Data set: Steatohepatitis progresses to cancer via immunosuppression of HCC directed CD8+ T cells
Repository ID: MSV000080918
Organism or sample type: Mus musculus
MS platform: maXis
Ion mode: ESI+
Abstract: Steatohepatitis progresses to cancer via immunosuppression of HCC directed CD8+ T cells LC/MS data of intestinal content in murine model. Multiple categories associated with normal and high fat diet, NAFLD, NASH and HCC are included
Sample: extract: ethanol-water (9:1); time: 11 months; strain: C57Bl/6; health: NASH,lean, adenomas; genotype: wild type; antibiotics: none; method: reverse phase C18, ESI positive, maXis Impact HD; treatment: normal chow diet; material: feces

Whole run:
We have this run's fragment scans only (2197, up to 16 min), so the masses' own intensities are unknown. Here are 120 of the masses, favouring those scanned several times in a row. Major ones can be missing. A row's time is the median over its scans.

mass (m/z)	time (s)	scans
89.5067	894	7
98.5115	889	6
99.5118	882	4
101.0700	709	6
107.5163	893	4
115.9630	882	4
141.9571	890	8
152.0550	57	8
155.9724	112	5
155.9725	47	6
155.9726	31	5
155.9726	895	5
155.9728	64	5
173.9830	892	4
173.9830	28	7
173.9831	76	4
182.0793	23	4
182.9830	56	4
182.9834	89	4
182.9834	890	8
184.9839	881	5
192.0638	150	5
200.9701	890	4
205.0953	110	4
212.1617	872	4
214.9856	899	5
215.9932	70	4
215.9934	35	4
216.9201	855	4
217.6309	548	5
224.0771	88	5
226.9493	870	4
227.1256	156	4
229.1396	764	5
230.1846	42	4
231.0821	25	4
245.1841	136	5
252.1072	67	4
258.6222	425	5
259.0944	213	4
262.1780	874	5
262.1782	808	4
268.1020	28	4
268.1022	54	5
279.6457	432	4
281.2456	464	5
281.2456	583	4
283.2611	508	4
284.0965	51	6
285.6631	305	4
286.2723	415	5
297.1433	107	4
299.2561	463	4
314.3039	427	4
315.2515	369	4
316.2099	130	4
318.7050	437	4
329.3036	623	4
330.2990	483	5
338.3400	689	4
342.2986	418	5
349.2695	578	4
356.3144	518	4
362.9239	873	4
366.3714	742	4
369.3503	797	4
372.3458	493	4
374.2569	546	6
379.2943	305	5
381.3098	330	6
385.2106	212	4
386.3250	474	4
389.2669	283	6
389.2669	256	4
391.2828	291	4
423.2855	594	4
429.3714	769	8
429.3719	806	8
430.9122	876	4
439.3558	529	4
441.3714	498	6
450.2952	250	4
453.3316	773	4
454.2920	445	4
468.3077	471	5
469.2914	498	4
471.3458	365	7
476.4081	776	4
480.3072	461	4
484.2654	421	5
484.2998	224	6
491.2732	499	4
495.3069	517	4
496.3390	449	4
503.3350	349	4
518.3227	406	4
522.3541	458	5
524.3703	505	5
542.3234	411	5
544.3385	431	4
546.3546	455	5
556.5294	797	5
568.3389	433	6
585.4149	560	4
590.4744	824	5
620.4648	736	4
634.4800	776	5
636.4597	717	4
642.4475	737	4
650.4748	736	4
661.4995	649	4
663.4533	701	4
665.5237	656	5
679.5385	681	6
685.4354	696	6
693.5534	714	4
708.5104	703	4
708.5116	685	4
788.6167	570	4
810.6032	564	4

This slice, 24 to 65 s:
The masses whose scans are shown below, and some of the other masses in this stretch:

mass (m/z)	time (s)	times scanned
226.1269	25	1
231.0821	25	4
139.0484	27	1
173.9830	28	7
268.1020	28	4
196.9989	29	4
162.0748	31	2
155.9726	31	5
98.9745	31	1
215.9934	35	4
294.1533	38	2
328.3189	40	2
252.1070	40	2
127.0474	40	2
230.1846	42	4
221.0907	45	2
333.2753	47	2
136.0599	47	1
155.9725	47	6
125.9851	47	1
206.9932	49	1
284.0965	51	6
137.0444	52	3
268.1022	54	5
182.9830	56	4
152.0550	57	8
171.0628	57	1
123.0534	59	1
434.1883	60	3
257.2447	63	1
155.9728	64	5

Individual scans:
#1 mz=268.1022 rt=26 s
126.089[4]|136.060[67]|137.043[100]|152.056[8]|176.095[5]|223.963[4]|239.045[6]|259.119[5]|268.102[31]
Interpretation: [M+H]+ of C10H13N5O4, probably Adenosine, Nc1ncnc2c1ncn2C1OC(CO)C(O)C1O.
Peaks:
  136.060 C4H10NO4+ loss of C6H4N4
  152.056 C5H6N5O+ loss of C5H8O3
  268.102 C10H14N5O4+ (precursor)
Candidates for C10H13N5O4 [M+H]+, with the chance of each:
  Adenosine, Nc1ncnc2c1ncn2C1OC(CO)C(O)C1O, p=0.82
  not listed, p=0.18

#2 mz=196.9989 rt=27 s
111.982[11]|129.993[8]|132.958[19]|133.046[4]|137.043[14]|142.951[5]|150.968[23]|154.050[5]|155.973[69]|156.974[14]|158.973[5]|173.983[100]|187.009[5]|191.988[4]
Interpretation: Reads as inorganic or metal-containing ion.

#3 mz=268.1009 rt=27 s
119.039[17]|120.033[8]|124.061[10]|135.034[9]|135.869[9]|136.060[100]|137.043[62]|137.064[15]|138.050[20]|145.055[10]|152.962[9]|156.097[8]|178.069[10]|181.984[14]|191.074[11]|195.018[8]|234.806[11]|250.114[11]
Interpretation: Likely formula C10H13N5O4 ([M+H]+, ion C10H14N5O4+). A better scan would help confirm this.
Candidates for C10H13N5O4 [M+H]+, with the chance of each:
  Adenosine, Nc1ncnc2c1ncn2C1OC(CO)C(O)C1O, p=0.18
  not listed, p=0.82

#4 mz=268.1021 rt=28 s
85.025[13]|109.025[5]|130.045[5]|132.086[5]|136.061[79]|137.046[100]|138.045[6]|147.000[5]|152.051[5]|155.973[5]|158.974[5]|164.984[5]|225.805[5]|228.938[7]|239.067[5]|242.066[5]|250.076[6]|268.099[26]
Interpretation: Best ion formula, uncertain: C10H14N5O4+.
Peaks:
  137.046 C5H5N4O+ loss of C5H9NO3

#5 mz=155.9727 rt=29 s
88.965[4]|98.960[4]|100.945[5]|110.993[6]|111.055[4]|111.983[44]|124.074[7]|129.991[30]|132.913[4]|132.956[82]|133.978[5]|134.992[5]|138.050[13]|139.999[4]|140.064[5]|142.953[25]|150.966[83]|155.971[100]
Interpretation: Reads as inorganic or metal-containing ion.

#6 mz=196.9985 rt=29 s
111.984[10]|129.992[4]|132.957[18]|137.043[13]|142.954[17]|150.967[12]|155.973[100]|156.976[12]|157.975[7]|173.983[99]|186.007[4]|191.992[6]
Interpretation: Reads as inorganic or metal-containing ion.

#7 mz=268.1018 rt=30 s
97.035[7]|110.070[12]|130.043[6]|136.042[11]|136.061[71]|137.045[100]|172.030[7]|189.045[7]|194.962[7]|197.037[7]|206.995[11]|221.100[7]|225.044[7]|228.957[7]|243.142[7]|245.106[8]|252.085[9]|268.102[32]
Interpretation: Best ion formula, uncertain: C10H14N5O4+. A better scan would help confirm this.
Peaks:
  110.070 C5H8N3+ loss of C5H6N2O4
  137.045 C5H5N4O+ loss of C5H9NO3
  268.102 C10H14N5O4+ (precursor)
Candidates for C10H13N5O4 [M+H]+, with the chance of each:
  Adenosine, Nc1ncnc2c1ncn2C1OC(CO)C(O)C1O, p=0.19
  Nc1nc(=O)c2ncn(C3OC(CO)CC3O)c2[nH]1, p=0.08
  Oxetanocin G, N=c1nc(O)c2ncn(C3OC(CO)C3CO)c2[nH]1, p=0.04
  not listed, p=0.69

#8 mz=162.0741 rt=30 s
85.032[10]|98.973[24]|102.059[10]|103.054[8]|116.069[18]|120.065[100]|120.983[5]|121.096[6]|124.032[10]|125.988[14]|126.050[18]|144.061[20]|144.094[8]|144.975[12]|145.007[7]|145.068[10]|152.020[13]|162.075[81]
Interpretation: Likely formula C6H11NO4 ([M+H]+, ion C6H12NO4+). A better scan would help confirm this.
Peaks:
  116.069 C5H10NO2+ loss of CH2O2
  120.065 C4H10NO3+ loss of C2H2O
  162.075 C6H12NO4+ (precursor)

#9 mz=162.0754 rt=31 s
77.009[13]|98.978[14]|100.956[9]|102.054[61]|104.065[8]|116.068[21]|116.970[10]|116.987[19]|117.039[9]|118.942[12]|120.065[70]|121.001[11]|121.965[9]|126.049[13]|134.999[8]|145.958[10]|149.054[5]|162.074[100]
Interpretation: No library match. No confident formula. Losses from the precursor: C2H2O to 120.065, C2H4O2 to 102.054. Small ions: 120.065 C4H10NO3+, 102.054 C4H8NO2+.

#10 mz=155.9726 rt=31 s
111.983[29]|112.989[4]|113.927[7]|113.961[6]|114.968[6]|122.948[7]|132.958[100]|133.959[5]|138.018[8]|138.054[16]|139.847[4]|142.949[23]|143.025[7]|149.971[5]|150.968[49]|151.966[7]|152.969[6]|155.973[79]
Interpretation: Reads as inorganic or metal-containing ion.

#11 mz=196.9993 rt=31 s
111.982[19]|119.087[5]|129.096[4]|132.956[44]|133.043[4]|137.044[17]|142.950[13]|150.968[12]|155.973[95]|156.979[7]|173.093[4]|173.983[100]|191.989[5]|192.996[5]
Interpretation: Reads as inorganic or metal-containing ion.

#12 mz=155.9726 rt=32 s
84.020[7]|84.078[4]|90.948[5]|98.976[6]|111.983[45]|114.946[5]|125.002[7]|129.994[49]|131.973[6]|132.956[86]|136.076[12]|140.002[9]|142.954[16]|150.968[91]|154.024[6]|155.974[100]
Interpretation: Reads as inorganic or metal-containing ion.

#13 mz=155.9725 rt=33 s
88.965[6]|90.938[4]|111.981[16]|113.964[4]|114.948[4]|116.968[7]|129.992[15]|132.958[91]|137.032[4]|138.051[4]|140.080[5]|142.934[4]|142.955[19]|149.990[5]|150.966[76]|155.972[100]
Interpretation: Reads as inorganic or metal-containing ion.

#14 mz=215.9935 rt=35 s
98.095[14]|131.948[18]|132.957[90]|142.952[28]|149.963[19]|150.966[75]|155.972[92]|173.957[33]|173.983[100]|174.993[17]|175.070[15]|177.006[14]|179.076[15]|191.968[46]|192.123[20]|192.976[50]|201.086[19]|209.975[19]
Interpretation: Reads as inorganic or metal-containing ion. A better scan would help confirm this.

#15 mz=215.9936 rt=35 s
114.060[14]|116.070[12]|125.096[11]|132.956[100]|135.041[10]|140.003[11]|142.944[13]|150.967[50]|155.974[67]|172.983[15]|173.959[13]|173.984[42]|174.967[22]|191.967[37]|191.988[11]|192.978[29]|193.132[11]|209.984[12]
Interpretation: Reads as inorganic or metal-containing ion. A better scan would help confirm this.

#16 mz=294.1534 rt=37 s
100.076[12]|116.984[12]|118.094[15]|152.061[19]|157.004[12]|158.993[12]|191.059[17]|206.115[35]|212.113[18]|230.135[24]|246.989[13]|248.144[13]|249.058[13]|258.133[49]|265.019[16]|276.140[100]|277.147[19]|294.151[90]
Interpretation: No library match. No confident formula. Losses from the precursor: 2 H2O to 258.133, CH2O2 + H2O to 230.135.

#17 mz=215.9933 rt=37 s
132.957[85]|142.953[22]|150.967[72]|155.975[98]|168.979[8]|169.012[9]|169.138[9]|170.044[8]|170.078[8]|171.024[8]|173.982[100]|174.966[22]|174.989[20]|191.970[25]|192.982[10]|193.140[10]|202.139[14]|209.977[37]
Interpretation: Reads as inorganic or metal-containing ion. A better scan would help confirm this.

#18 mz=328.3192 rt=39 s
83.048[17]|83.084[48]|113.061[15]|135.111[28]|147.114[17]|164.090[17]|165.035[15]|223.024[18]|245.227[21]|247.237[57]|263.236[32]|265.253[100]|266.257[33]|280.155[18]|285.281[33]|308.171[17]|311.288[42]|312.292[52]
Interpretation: Best ion formula, uncertain: C20H42NO2+. Some main peaks are unassigned, so the spectrum may be mixed.

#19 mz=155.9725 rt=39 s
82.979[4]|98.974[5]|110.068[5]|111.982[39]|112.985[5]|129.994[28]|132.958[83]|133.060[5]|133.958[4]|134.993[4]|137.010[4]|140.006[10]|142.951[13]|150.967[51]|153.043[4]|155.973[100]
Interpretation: Reads as inorganic or metal-containing ion.

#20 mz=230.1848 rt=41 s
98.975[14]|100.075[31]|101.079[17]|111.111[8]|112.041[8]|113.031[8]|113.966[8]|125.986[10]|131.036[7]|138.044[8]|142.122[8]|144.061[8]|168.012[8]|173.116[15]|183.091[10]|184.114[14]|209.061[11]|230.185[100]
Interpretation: Best ion formula, uncertain: C11H24N3O2+. A better scan would help confirm this.

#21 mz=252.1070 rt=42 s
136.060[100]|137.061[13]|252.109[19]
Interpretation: Likely formula C10H13N5O3 ([M+H]+, ion C10H14N5O3+). A better scan would help confirm this.
Peaks:
  136.060 C5H6N5+ loss of C5H8O3
  252.109 C10H14N5O3+ (precursor)
Candidates for C10H13N5O3 [M+H]+, with the chance of each:
  cordycepin, Nc1ncnc2c1ncn2C1OC(CO)CC1O, p=0.10
  5'-deoxyadenosine, CC1OC(n2cnc3c(N)ncnc32)C(O)C1O, p=0.07
  Deoxyadenosine, Nc1ncnc2c1ncn2C1CC(O)C(CO)O1, p=0.04
  not listed, p=0.79

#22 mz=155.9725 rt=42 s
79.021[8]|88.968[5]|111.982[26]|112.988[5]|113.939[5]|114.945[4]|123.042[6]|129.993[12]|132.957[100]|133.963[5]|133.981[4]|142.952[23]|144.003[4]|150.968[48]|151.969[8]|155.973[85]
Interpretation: Reads as inorganic or metal-containing ion.

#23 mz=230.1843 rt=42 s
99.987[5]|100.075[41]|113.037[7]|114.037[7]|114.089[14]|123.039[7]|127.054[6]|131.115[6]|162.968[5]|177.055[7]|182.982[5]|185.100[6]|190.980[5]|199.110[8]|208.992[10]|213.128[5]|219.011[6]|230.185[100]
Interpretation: Best ion formula, uncertain: C11H24N3O2+. A better scan would help confirm this.

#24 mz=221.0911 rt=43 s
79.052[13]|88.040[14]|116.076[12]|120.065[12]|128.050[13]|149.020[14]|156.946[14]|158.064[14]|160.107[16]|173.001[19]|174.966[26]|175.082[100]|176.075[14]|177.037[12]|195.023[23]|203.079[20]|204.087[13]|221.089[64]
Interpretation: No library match. No confident formula. Losses from the precursor: H2O to 203.079. Small ions: 128.050 C9H6N+, 120.065 C4H10NO3+, 88.040 C3H6NO2+.

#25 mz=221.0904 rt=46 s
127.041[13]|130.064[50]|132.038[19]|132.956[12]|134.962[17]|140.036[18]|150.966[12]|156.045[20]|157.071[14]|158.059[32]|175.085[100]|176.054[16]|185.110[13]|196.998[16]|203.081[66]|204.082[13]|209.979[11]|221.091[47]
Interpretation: Likely formula C11H12N2O3 ([M+H]+, ion C11H13N2O3+). A better scan would help confirm this.
Peaks:
  130.064 C9H8N+ loss of C2H5NO3
  156.045 C10H6NO+
  158.059 C10H8NO+ loss of CH5NO2
  175.085 C10H11N2O+ loss of CH2O2
  203.081 C11H11N2O2+ loss of H2O
  221.091 C11H13N2O3+ (precursor)
Candidates for C11H12N2O3 [M+H]+, with the chance of each:
  Oxindolylalanine, NC(CC1C(=O)Nc2ccccc21)C(=O)O, p=0.34
  2-amino-3-(3-hydroxyindol-3-yl)propanoic acid, NC(CC1(O)C=Nc2ccccc21)C(=O)O, p=0.05
  O=CC1CC2(O)c3ccccc3NC2(O)N1, p=0.03
  not listed, p=0.58

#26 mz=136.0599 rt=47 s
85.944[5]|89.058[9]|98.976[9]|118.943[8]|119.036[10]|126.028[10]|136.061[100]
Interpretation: Best ion formula, uncertain: C4H10NO4+. May be an in-source fragment.

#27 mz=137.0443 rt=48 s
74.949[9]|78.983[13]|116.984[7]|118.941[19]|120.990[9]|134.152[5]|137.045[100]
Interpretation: Best ion formula, uncertain: C5H5N4O+. A better scan would help confirm this.

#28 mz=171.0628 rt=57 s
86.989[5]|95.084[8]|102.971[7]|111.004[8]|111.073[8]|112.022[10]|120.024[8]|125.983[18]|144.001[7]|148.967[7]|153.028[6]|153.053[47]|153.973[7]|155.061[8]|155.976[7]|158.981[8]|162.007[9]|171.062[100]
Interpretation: Best ion formula, uncertain: C6H12NaO4+.

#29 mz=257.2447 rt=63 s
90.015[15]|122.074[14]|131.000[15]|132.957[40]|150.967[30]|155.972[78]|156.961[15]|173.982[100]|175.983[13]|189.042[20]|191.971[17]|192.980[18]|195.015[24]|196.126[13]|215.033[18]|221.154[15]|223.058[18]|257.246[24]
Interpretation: Best ion formula, uncertain: C16H33O2+. May be an in-source fragment. Some main peaks are unassigned, so the spectrum may be mixed.

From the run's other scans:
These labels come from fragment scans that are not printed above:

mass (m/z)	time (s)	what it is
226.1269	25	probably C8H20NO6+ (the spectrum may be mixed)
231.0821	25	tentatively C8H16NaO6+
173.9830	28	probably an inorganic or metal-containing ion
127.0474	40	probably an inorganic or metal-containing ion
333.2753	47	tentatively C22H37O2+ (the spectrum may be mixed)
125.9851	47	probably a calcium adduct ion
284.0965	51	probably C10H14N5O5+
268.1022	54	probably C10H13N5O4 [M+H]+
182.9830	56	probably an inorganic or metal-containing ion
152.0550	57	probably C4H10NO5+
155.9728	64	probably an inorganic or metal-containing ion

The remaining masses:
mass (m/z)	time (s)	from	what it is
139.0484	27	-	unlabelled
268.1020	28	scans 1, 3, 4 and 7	likely Adenosine, C10H13N5O4 [M+H]+
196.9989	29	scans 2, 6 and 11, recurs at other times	probably an inorganic or metal-containing ion (perhaps background, or a peak's tail)
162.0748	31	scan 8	probably C6H11NO4 [M+H]+
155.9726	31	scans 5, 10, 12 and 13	probably an inorganic or metal-containing ion
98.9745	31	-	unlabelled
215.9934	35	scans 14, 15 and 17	probably an inorganic or metal-containing ion
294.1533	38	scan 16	unlabelled
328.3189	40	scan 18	tentatively C20H42NO2+ (the spectrum may be mixed)
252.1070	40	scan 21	probably C10H13N5O3 [M+H]+
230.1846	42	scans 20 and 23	tentatively C11H24N3O2+
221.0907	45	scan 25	probably C11H12N2O3 [M+H]+
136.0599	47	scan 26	tentatively C4H10NO4+
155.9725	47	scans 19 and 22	probably an inorganic or metal-containing ion
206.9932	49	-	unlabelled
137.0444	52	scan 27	tentatively C5H5N4O+
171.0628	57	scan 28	tentatively C6H12NaO4+
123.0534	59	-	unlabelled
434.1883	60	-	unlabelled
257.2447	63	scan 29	tentatively C16H33O2+ (the spectrum may be mixed)